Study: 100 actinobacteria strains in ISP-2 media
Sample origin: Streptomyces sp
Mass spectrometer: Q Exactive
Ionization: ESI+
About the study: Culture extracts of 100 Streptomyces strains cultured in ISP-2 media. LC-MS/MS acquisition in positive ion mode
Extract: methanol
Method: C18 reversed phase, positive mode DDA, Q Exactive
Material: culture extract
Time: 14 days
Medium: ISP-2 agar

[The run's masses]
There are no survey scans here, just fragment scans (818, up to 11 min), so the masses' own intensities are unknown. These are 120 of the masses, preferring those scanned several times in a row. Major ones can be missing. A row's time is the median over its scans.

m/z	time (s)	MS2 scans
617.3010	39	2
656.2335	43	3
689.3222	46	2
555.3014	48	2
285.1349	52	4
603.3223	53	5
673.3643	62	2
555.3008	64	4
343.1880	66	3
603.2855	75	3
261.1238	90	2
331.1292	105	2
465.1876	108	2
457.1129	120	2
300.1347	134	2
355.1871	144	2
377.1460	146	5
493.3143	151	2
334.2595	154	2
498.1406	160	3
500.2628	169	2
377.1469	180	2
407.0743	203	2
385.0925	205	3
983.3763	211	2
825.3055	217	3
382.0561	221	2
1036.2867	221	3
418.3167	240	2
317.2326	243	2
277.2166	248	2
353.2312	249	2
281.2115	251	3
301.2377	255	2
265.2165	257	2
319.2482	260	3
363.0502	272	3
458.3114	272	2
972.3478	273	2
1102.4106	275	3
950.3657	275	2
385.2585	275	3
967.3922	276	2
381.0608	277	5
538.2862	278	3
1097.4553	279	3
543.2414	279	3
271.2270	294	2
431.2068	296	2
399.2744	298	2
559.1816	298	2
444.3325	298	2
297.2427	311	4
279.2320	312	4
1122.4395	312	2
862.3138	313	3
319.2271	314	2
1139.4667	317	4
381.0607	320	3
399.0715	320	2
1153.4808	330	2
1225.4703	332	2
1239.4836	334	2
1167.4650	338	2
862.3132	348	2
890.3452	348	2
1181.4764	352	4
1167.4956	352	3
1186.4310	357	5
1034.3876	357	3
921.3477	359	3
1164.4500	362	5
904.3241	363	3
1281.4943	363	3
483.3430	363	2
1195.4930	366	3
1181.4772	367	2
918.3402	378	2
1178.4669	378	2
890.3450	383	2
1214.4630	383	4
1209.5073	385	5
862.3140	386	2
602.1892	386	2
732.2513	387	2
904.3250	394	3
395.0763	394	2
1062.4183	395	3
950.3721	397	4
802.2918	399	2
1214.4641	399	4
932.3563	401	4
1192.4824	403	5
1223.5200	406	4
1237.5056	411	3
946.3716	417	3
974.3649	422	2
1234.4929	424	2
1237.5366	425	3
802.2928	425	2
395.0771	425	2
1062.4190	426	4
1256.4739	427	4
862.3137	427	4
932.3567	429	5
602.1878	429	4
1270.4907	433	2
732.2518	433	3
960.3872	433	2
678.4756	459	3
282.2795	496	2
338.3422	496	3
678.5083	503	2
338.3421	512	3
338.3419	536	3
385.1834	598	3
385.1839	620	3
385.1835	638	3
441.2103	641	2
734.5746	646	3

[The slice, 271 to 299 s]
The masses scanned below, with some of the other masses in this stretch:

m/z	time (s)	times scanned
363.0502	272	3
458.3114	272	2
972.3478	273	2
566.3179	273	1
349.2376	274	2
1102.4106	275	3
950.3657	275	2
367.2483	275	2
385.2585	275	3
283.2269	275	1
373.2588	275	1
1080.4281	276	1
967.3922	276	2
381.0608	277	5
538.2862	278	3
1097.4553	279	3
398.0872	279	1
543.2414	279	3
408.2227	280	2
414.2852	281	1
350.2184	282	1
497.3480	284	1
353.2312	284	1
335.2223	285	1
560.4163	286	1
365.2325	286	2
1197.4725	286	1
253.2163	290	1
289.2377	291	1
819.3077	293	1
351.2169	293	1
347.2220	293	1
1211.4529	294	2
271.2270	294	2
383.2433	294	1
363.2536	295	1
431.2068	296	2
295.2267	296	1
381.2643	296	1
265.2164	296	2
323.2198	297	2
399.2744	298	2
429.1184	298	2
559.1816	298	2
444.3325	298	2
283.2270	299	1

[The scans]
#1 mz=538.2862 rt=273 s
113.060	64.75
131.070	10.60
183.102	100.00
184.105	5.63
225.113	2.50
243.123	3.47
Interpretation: Likely formula C24H40O12 ([M+NH4]+, ion C24H44NO12+). Another ion of the same compound would help confirm this. Estimated probability 0.82.
Assigned peaks:
  183.102: C10H15O3+
  131.070: C6H11O3+
  113.060: C6H9O2+

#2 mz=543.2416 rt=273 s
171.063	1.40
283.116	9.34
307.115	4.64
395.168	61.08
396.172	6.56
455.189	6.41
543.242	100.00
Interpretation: Comes out with scan 1, and the two masses fit one molecule, C24H40O12, as [M+NH4]+ there and [M+Na]+ here. So this ion is probably C24H40NaO12+.
Assigned peaks:
  543.242: C24H40NaO12+ (precursor)
  395.168: C18H28NaO8+
  307.115: C14H20NaO6+
  283.116: C12H20NaO6+

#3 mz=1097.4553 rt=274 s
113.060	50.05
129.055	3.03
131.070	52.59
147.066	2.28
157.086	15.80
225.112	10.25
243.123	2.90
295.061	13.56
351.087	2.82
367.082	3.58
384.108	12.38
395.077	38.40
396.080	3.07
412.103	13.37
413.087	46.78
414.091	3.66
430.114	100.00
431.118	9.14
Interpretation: By mass alone: 157.086 C8H13O3+, 131.070 C6H11O3+, 113.060 C6H9O2+.

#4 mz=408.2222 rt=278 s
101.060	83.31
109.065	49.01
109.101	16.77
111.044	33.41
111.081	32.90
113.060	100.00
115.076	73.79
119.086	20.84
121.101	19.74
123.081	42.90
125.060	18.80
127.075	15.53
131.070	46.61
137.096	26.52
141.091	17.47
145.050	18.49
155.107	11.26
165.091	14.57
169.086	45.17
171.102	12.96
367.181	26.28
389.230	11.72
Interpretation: Likely formula C18H30O9 ([M+NH4]+, ion C18H34NO9+). Estimated probability 0.76.
Assigned peaks:
  171.102: C9H15O3+
  169.086: C9H13O3+
  165.091: C10H13O2+
  155.107: C9H15O2+
  145.050: C6H9O4+
  141.091: C8H13O2+
  137.096: C9H13O+
  131.070: C6H11O3+
  127.075: C7H11O2+
  125.060: C7H9O2+
  123.081: C8H11O+
  121.101: C9H13+
  119.086: C9H11+
  115.076: C6H11O2+
  113.060: C6H9O2+
  111.081: C7H11O+
  111.044: C6H7O2+
  109.101: C8H13+
  109.065: C7H9O+
  101.060: C5H9O2+

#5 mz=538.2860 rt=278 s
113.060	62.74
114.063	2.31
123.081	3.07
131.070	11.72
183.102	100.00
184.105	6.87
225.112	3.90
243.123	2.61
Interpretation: Likely formula C24H40O12 ([M+NH4]+, ion C24H44NO12+). Another ion of the same compound would help confirm this. Estimated probability 0.82.
Assigned peaks:
  183.102: C10H15O3+
  131.070: C6H11O3+
  113.060: C6H9O2+

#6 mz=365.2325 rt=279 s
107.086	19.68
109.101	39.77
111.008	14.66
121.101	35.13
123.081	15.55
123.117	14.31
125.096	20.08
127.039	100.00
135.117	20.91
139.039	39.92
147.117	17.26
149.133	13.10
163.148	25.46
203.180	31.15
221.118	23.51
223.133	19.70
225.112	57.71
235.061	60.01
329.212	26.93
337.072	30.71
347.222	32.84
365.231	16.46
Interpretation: The ion is C21H33O5+. Estimated probability 0.97.
Assigned peaks:
  365.231: C21H33O5+ (precursor)
  347.222: C21H31O4+ (H2O lost)
  329.212: C21H29O3+ (2 H2O lost)
  225.112: C12H17O4+
  223.133: C13H19O3+
  221.118: C13H17O3+
  203.180: C15H23+
  163.148: C12H19+
  149.133: C11H17+
  147.117: C11H15+
  139.039: C7H7O3+
  135.117: C10H15+
  127.039: C6H7O3+
  125.096: C8H13O+
  123.117: C9H15+
  123.081: C8H11O+
  121.101: C9H13+
  111.008: C5H3O3+
  109.101: C8H13+
  107.086: C8H11+

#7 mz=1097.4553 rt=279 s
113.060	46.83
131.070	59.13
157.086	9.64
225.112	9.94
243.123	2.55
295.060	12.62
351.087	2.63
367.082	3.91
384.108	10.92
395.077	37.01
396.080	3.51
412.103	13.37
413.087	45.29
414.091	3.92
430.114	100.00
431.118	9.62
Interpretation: By mass alone: 157.086 C8H13O3+, 131.070 C6H11O3+, 113.060 C6H9O2+.

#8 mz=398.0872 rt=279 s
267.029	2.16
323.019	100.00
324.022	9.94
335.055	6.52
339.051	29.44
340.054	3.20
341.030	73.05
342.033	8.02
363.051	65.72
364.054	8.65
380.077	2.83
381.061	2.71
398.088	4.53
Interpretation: The ion is C20H16NO8+. Another ion of the same compound would help confirm this. Estimated probability 0.91.
Assigned peaks:
  398.088: C20H16NO8+ (precursor)
  363.051: C20H11O7+ (H2O + NH3 lost)
  341.030: C17H9O8+ (C3H7N lost)
  339.051: C18H11O7+ (C2H5NO lost)
  335.055: C19H11O6+ (CH5NO2 lost)

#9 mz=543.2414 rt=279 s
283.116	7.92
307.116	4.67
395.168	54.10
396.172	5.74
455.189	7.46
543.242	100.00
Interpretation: Comes out with scan 1, and together they fit one molecule, C24H40O12, as [M+NH4]+ there and [M+Na]+ here. That would make the ion C24H40NaO12+.
Assigned peaks:
  543.242: C24H40NaO12+ (precursor)
  395.168: C18H28NaO8+
  307.116: C14H20NaO6+
  283.116: C12H20NaO6+

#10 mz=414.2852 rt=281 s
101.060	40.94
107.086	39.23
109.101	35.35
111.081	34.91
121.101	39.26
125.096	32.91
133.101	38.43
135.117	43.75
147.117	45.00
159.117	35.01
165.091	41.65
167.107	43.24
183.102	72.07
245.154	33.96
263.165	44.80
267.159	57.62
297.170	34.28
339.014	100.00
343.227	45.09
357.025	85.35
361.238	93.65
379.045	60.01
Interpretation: By mass alone: 159.117 C12H15+, 147.117 C11H15+, 135.117 C10H15+, 133.101 C10H13+, 125.096 C8H13O+, 121.101 C9H13+, 111.081 C7H11O+, 109.101 C8H13+, 107.086 C8H11+, 101.060 C5H9O2+.

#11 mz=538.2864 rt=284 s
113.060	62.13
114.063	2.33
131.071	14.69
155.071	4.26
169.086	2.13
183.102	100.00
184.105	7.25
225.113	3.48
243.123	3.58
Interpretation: Likely formula C24H40O12 ([M+NH4]+, ion C24H44NO12+). Another ion of the same compound would help confirm this. Estimated probability 0.82.
Assigned peaks:
  183.102: C10H15O3+
  155.071: C8H11O3+
  131.071: C6H11O3+
  113.060: C6H9O2+

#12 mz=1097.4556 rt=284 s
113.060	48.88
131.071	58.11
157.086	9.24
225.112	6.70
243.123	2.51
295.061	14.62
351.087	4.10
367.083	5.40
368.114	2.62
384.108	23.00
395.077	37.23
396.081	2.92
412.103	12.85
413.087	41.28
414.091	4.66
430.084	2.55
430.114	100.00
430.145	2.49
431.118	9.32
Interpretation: By mass alone: 157.086 C8H13O3+, 131.071 C6H11O3+, 113.060 C6H9O2+.

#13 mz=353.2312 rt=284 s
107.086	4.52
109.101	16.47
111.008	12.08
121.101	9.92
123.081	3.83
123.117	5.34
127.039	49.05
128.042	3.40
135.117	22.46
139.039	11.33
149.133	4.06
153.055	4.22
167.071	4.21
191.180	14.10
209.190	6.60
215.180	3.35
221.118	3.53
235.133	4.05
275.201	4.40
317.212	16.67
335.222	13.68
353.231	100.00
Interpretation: The ion is C20H33O5+. Estimated probability 1.00.
Assigned peaks:
  353.231: C20H33O5+ (precursor)
  335.222: C20H31O4+ (H2O lost)
  317.212: C20H29O3+ (2 H2O lost)
  275.201: C18H27O2+ (C2H6O3 lost)
  235.133: C14H19O3+
  221.118: C13H17O3+
  215.180: C16H23+
  209.190: C14H25O+
  191.180: C14H23+
  167.071: C9H11O3+
  153.055: C8H9O3+
  149.133: C11H17+
  139.039: C7H7O3+
  135.117: C10H15+
  127.039: C6H7O3+
  123.117: C9H15+
  123.081: C8H11O+
  121.101: C9H13+
  111.008: C5H3O3+
  109.101: C8H13+
  107.086: C8H11+

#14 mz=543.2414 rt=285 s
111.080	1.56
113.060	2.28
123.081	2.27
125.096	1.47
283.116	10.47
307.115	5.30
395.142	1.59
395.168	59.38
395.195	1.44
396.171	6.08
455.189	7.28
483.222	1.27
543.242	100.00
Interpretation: Comes out with scan 1, and together they fit one molecule, C24H40O12, as [M+NH4]+ there and [M+Na]+ here. That would make the ion C24H40NaO12+.
Assigned peaks:
  543.242: C24H40NaO12+ (precursor)
  395.168: C18H28NaO8+
  307.115: C14H20NaO6+
  283.116: C12H20NaO6+

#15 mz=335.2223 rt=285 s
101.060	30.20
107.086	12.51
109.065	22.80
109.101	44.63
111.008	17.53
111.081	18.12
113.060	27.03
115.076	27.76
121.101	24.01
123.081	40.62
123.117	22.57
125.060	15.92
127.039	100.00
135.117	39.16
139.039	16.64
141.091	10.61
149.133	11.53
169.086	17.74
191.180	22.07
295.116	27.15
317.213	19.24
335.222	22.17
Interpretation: The ion is C20H31O4+. Estimated probability 1.00.
Assigned peaks:
  335.222: C20H31O4+ (precursor)
  317.213: C20H29O3+ (H2O lost)
  191.180: C14H23+
  169.086: C9H13O3+
  149.133: C11H17+
  141.091: C8H13O2+
  139.039: C7H7O3+
  135.117: C10H15+
  127.039: C6H7O3+
  125.060: C7H9O2+
  123.117: C9H15+
  123.081: C8H11O+
  121.101: C9H13+
  115.076: C6H11O2+
  113.060: C6H9O2+
  111.081: C7H11O+
  111.008: C5H3O3+
  109.101: C8H13+
  109.065: C7H9O+
  107.086: C8H11+
  101.060: C5H9O2+

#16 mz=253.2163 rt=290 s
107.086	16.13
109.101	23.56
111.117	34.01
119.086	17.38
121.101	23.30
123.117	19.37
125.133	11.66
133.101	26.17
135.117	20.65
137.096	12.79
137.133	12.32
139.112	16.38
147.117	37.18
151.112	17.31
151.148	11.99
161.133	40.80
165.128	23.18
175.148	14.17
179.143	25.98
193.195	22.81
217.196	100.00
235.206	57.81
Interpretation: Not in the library, but it fragments like FA 18:1 offset by -30.0470 = -C2H6. Ion C16H29O2+, neutral C16H28O2. The scaffold is a hypothesis.
Assigned peaks:
  235.206: C16H27O+ (H2O lost)
  217.196: C16H25+ (2 H2O lost)
  179.143: C12H19O+ (C4H10O lost)
  175.148: C13H19+
  165.128: C11H17O+ (C5H12O lost)
  151.148: C11H19+
  151.112: C10H15O+
  139.112: C9H15O+
  137.133: C10H17+
  137.096: C9H13O+
  135.117: C10H15+
  133.101: C10H13+
  125.133: C9H17+
  123.117: C9H15+
  121.101: C9H13+
  119.086: C9H11+
  111.117: C8H15+
  109.101: C8H13+
  107.086: C8H11+

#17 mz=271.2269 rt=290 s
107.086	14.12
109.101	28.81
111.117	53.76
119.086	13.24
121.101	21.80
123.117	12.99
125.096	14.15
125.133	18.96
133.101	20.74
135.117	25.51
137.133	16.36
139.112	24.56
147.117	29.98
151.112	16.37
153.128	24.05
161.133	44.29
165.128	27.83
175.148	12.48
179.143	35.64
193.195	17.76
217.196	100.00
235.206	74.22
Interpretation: Likely formula C16H30O3 ([M+H]+, ion C16H31O3+). Estimated probability 0.93.
Assigned peaks:
  235.206: C16H27O+ (2 H2O lost)
  217.196: C16H25+ (3 H2O lost)
  193.195: C14H25+ (C2H6O3 lost)
  175.148: C13H19+
  153.128: C10H17O+
  147.117: C11H15+
  139.112: C9H15O+
  137.133: C10H17+
  135.117: C10H15+
  133.101: C10H13+
  125.133: C9H17+
  125.096: C8H13O+
  123.117: C9H15+
  121.101: C9H13+
  119.086: C9H11+
  111.117: C8H15+
  109.101: C8H13+
  107.086: C8H11+

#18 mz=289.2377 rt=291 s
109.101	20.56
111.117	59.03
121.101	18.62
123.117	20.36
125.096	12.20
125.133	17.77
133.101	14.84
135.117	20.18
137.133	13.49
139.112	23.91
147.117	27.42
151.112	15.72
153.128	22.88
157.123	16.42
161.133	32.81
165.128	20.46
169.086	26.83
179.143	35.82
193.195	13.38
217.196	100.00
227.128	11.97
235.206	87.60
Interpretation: Likely formula C16H32O4 ([M+H]+, ion C16H33O4+). Estimated probability 0.97.
Assigned peaks:
  235.206: C16H27O+ (3 H2O lost)
  217.196: C16H25+
  193.195: C14H25+
  157.123: C9H17O2+
  153.128: C10H17O+
  151.112: C10H15O+
  147.117: C11H15+
  139.112: C9H15O+
  137.133: C10H17+
  135.117: C10H15+
  133.101: C10H13+
  125.133: C9H17+
  125.096: C8H13O+
  123.117: C9H15+
  121.101: C9H13+
  111.117: C8H15+
  109.101: C8H13+

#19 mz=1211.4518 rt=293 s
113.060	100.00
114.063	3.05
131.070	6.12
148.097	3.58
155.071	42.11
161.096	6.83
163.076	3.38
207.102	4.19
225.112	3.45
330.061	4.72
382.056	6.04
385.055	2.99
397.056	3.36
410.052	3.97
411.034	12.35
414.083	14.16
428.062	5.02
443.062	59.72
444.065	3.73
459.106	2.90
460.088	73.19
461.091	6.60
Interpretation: By mass alone: 155.071 C8H11O3+, 131.070 C6H11O3+, 113.060 C6H9O2+.

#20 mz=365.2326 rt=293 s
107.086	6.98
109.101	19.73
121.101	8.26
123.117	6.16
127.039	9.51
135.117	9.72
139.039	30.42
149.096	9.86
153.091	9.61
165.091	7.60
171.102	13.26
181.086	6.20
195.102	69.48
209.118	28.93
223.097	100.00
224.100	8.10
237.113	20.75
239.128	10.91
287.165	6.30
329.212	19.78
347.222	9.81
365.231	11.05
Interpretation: Likely formula C21H32O5 ([M+H]+, ion C21H33O5+). Estimated probability 0.84.
Assigned peaks:
  365.231: C21H33O5+ (precursor)
  347.222: C21H31O4+ (H2O lost)
  329.212: C21H29O3+ (2 H2O lost)
  287.165: C18H23O3+
  239.128: C13H19O4+
  237.113: C13H17O4+
  223.097: C12H15O4+
  209.118: C12H17O3+
  195.102: C11H15O3+
  181.086: C10H13O3+
  171.102: C9H15O3+
  165.091: C10H13O2+
  153.091: C9H13O2+
  149.096: C10H13O+
  139.039: C7H7O3+
  135.117: C10H15+
  127.039: C6H7O3+
  123.117: C9H15+
  121.101: C9H13+
  109.101: C8H13+
  107.086: C8H11+

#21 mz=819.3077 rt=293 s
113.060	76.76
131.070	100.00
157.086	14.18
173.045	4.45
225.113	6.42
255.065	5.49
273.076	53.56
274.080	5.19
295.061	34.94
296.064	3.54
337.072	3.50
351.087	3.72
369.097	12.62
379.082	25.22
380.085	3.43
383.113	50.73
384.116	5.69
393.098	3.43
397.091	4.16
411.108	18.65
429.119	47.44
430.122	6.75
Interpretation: By mass alone: 157.086 C8H13O3+, 131.070 C6H11O3+, 113.060 C6H9O2+.

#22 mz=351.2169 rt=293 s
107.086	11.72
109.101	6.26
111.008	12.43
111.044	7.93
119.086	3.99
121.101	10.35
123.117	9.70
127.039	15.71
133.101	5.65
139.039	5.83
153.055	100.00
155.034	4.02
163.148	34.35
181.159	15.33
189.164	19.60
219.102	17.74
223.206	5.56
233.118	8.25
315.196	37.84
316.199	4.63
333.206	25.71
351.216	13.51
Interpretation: The ion is C20H31O5+. Estimated probability 0.99.
Assigned peaks:
  351.216: C20H31O5+ (precursor)
  333.206: C20H29O4+ (H2O lost)
  315.196: C20H27O3+ (2 H2O lost)
  233.118: C14H17O3+
  223.206: C15H27O+
  219.102: C13H15O3+
  189.164: C14H21+
  181.159: C12H21O+
  163.148: C12H19+
  155.034: C7H7O4+
  153.055: C8H9O3+
  139.039: C7H7O3+
  133.101: C10H13+
  127.039: C6H7O3+
  123.117: C9H15+
  121.101: C9H13+
  111.044: C6H7O2+
  111.008: C5H3O3+
  109.101: C8H13+
  107.086: C8H11+

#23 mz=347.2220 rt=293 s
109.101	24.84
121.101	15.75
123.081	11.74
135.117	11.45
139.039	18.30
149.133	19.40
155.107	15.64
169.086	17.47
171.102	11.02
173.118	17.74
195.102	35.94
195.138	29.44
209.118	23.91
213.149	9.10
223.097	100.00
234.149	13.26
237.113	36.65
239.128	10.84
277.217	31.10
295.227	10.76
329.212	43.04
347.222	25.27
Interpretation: The ion is C21H31O4+. Estimated probability 1.00.
Assigned peaks:
  347.222: C21H31O4+ (precursor)
  329.212: C21H29O3+ (H2O lost)
  277.217: C18H29O2+ (C3H2O2 lost)
  239.128: C13H19O4+
  237.113: C13H17O4+
  223.097: C12H15O4+
  213.149: C12H21O3+
  209.118: C12H17O3+
  195.138: C12H19O2+
  195.102: C11H15O3+
  173.118: C9H17O3+
  171.102: C9H15O3+
  169.086: C9H13O3+
  155.107: C9H15O2+
  149.133: C11H17+
  139.039: C7H7O3+
  135.117: C10H15+
  123.081: C8H11O+
  121.101: C9H13+
  109.101: C8H13+

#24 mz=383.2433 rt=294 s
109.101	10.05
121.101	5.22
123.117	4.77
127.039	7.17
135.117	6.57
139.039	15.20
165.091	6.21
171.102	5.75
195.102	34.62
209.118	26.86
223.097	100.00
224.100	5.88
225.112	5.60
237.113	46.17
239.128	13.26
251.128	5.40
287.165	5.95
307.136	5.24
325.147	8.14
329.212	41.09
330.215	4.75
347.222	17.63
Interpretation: Ion formula probably C21H35O6+. Estimated probability 0.60.
Assigned peaks:
  347.222: C21H31O4+ (2 H2O lost)
  329.212: C21H29O3+ (3 H2O lost)
  287.165: C18H23O3+
  251.128: C14H19O4+
  239.128: C13H19O4+
  237.113: C13H17O4+
  225.112: C12H17O4+
  223.097: C12H15O4+
  209.118: C12H17O3+
  195.102: C11H15O3+
  171.102: C9H15O3+
  165.091: C10H13O2+
  139.039: C7H7O3+
  135.117: C10H15+
  127.039: C6H7O3+
  123.117: C9H15+
  121.101: C9H13+
  109.101: C8H13+

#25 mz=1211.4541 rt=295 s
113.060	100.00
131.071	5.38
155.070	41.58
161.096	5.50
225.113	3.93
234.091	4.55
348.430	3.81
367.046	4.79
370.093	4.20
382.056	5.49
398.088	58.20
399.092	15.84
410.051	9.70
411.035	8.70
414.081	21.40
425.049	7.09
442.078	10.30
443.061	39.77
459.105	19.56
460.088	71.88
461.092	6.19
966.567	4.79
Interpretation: By mass alone: 155.070 C8H11O3+, 131.071 C6H11O3+, 113.060 C6H9O2+.

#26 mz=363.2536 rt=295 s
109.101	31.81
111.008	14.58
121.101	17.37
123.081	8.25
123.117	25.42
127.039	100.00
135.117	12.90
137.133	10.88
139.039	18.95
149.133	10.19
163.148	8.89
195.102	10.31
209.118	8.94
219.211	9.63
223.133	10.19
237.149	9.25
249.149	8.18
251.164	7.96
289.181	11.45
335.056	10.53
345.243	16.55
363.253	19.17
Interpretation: The ion is C22H35O4+. Estimated probability 1.00.
Assigned peaks:
  363.253: C22H35O4+ (precursor)
  345.243: C22H33O3+ (H2O lost)
  289.181: C18H25O3+ (C4H10O lost)
  251.164: C15H23O3+
  249.149: C15H21O3+
  237.149: C14H21O3+
  223.133: C13H19O3+
  219.211: C16H27+
  209.118: C12H17O3+
  195.102: C11H15O3+
  163.148: C12H19+
  149.133: C11H17+
  139.039: C7H7O3+
  137.133: C10H17+
  135.117: C10H15+
  127.039: C6H7O3+
  123.117: C9H15+
  123.081: C8H11O+
  121.101: C9H13+
  111.008: C5H3O3+
  109.101: C8H13+

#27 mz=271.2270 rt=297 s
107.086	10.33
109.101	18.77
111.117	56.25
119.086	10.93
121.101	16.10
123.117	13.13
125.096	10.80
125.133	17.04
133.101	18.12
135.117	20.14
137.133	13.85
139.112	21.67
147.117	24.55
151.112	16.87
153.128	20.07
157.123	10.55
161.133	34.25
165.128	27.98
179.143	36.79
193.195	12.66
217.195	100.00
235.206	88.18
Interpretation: Elutes with scan 18, and the two masses fit one molecule, C16H32O4, as [M+H]+ there and [M+H-H2O]+ here. Going by this scan only: A weak lead: FA 16:1;O, C16H30O3, [M+H]+. Estimated probability 0.55.
Assigned peaks:
  235.206: C16H27O+ (2 H2O lost)
  217.195: C16H25+ (3 H2O lost)
  193.195: C14H25+ (C2H6O3 lost)
  157.123: C9H17O2+
  153.128: C10H17O+
  147.117: C11H15+
  139.112: C9H15O+
  137.133: C10H17+
  135.117: C10H15+
  133.101: C10H13+
  125.133: C9H17+
  125.096: C8H13O+
  123.117: C9H15+
  121.101: C9H13+
  119.086: C9H11+
  111.117: C8H15+
  109.101: C8H13+
  107.086: C8H11+

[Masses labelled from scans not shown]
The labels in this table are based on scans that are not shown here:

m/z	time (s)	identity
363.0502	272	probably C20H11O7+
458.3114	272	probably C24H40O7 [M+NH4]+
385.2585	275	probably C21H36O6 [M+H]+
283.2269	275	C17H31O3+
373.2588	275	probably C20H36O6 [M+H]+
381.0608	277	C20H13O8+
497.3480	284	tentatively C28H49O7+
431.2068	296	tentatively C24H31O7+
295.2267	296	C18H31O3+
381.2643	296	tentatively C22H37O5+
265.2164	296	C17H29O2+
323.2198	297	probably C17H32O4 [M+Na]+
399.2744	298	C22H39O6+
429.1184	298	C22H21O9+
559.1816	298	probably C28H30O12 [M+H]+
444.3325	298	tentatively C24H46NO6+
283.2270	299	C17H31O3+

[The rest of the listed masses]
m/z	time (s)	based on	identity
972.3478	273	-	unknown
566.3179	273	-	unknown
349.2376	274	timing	probably [M+H-2H2O]+ of the molecule that gives 385.2585 (C21H36O6)
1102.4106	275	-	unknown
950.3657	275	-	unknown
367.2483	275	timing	probably [M+H-H2O]+ of the molecule that gives 385.2585 (C21H36O6)
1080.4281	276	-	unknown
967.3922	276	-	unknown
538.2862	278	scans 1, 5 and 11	probably C24H40O12 [M+NH4]+
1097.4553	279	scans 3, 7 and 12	unknown
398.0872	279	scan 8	probably C20H16NO8+
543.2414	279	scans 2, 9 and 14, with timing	probably [M+Na]+ of the molecule that gives 538.2862 (C24H40O12)
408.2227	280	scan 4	probably C18H30O9 [M+NH4]+
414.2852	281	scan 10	unknown
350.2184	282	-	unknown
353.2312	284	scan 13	C20H33O5+
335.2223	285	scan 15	C20H31O4+
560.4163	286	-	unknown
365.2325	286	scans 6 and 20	probably C21H32O5 [M+H]+
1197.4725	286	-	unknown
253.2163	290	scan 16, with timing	probably [M+H-H2O]+ of the molecule that gives 271.2270 (tentatively FA 16:1;O)
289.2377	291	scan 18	probably C16H32O4 [M+H]+
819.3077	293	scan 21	unknown
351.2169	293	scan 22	C20H31O5+
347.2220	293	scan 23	C21H31O4+
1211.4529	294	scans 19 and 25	unknown
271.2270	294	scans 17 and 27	tentatively FA 16:1;O, C16H30O3 [M+H]+
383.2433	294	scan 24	tentatively C21H35O6+
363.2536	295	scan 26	C22H35O4+

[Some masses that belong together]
- At 275 s, 3 masses probably come from one molecule, C21H36O6: 385.2585 [M+H]+, 367.2483 [M+H-H2O]+ and 349.2376 [M+H-2H2O]+.
- At 278 s, 2 masses probably come from one molecule, C24H40O12: 538.2862 [M+NH4]+ and 543.2414 [M+Na]+.
- At 294 s, 2 masses probably come from one molecule, tentatively FA 16:1;O (C16H30O3): 271.2270 [M+H]+ and 253.2163 [M+H-H2O]+.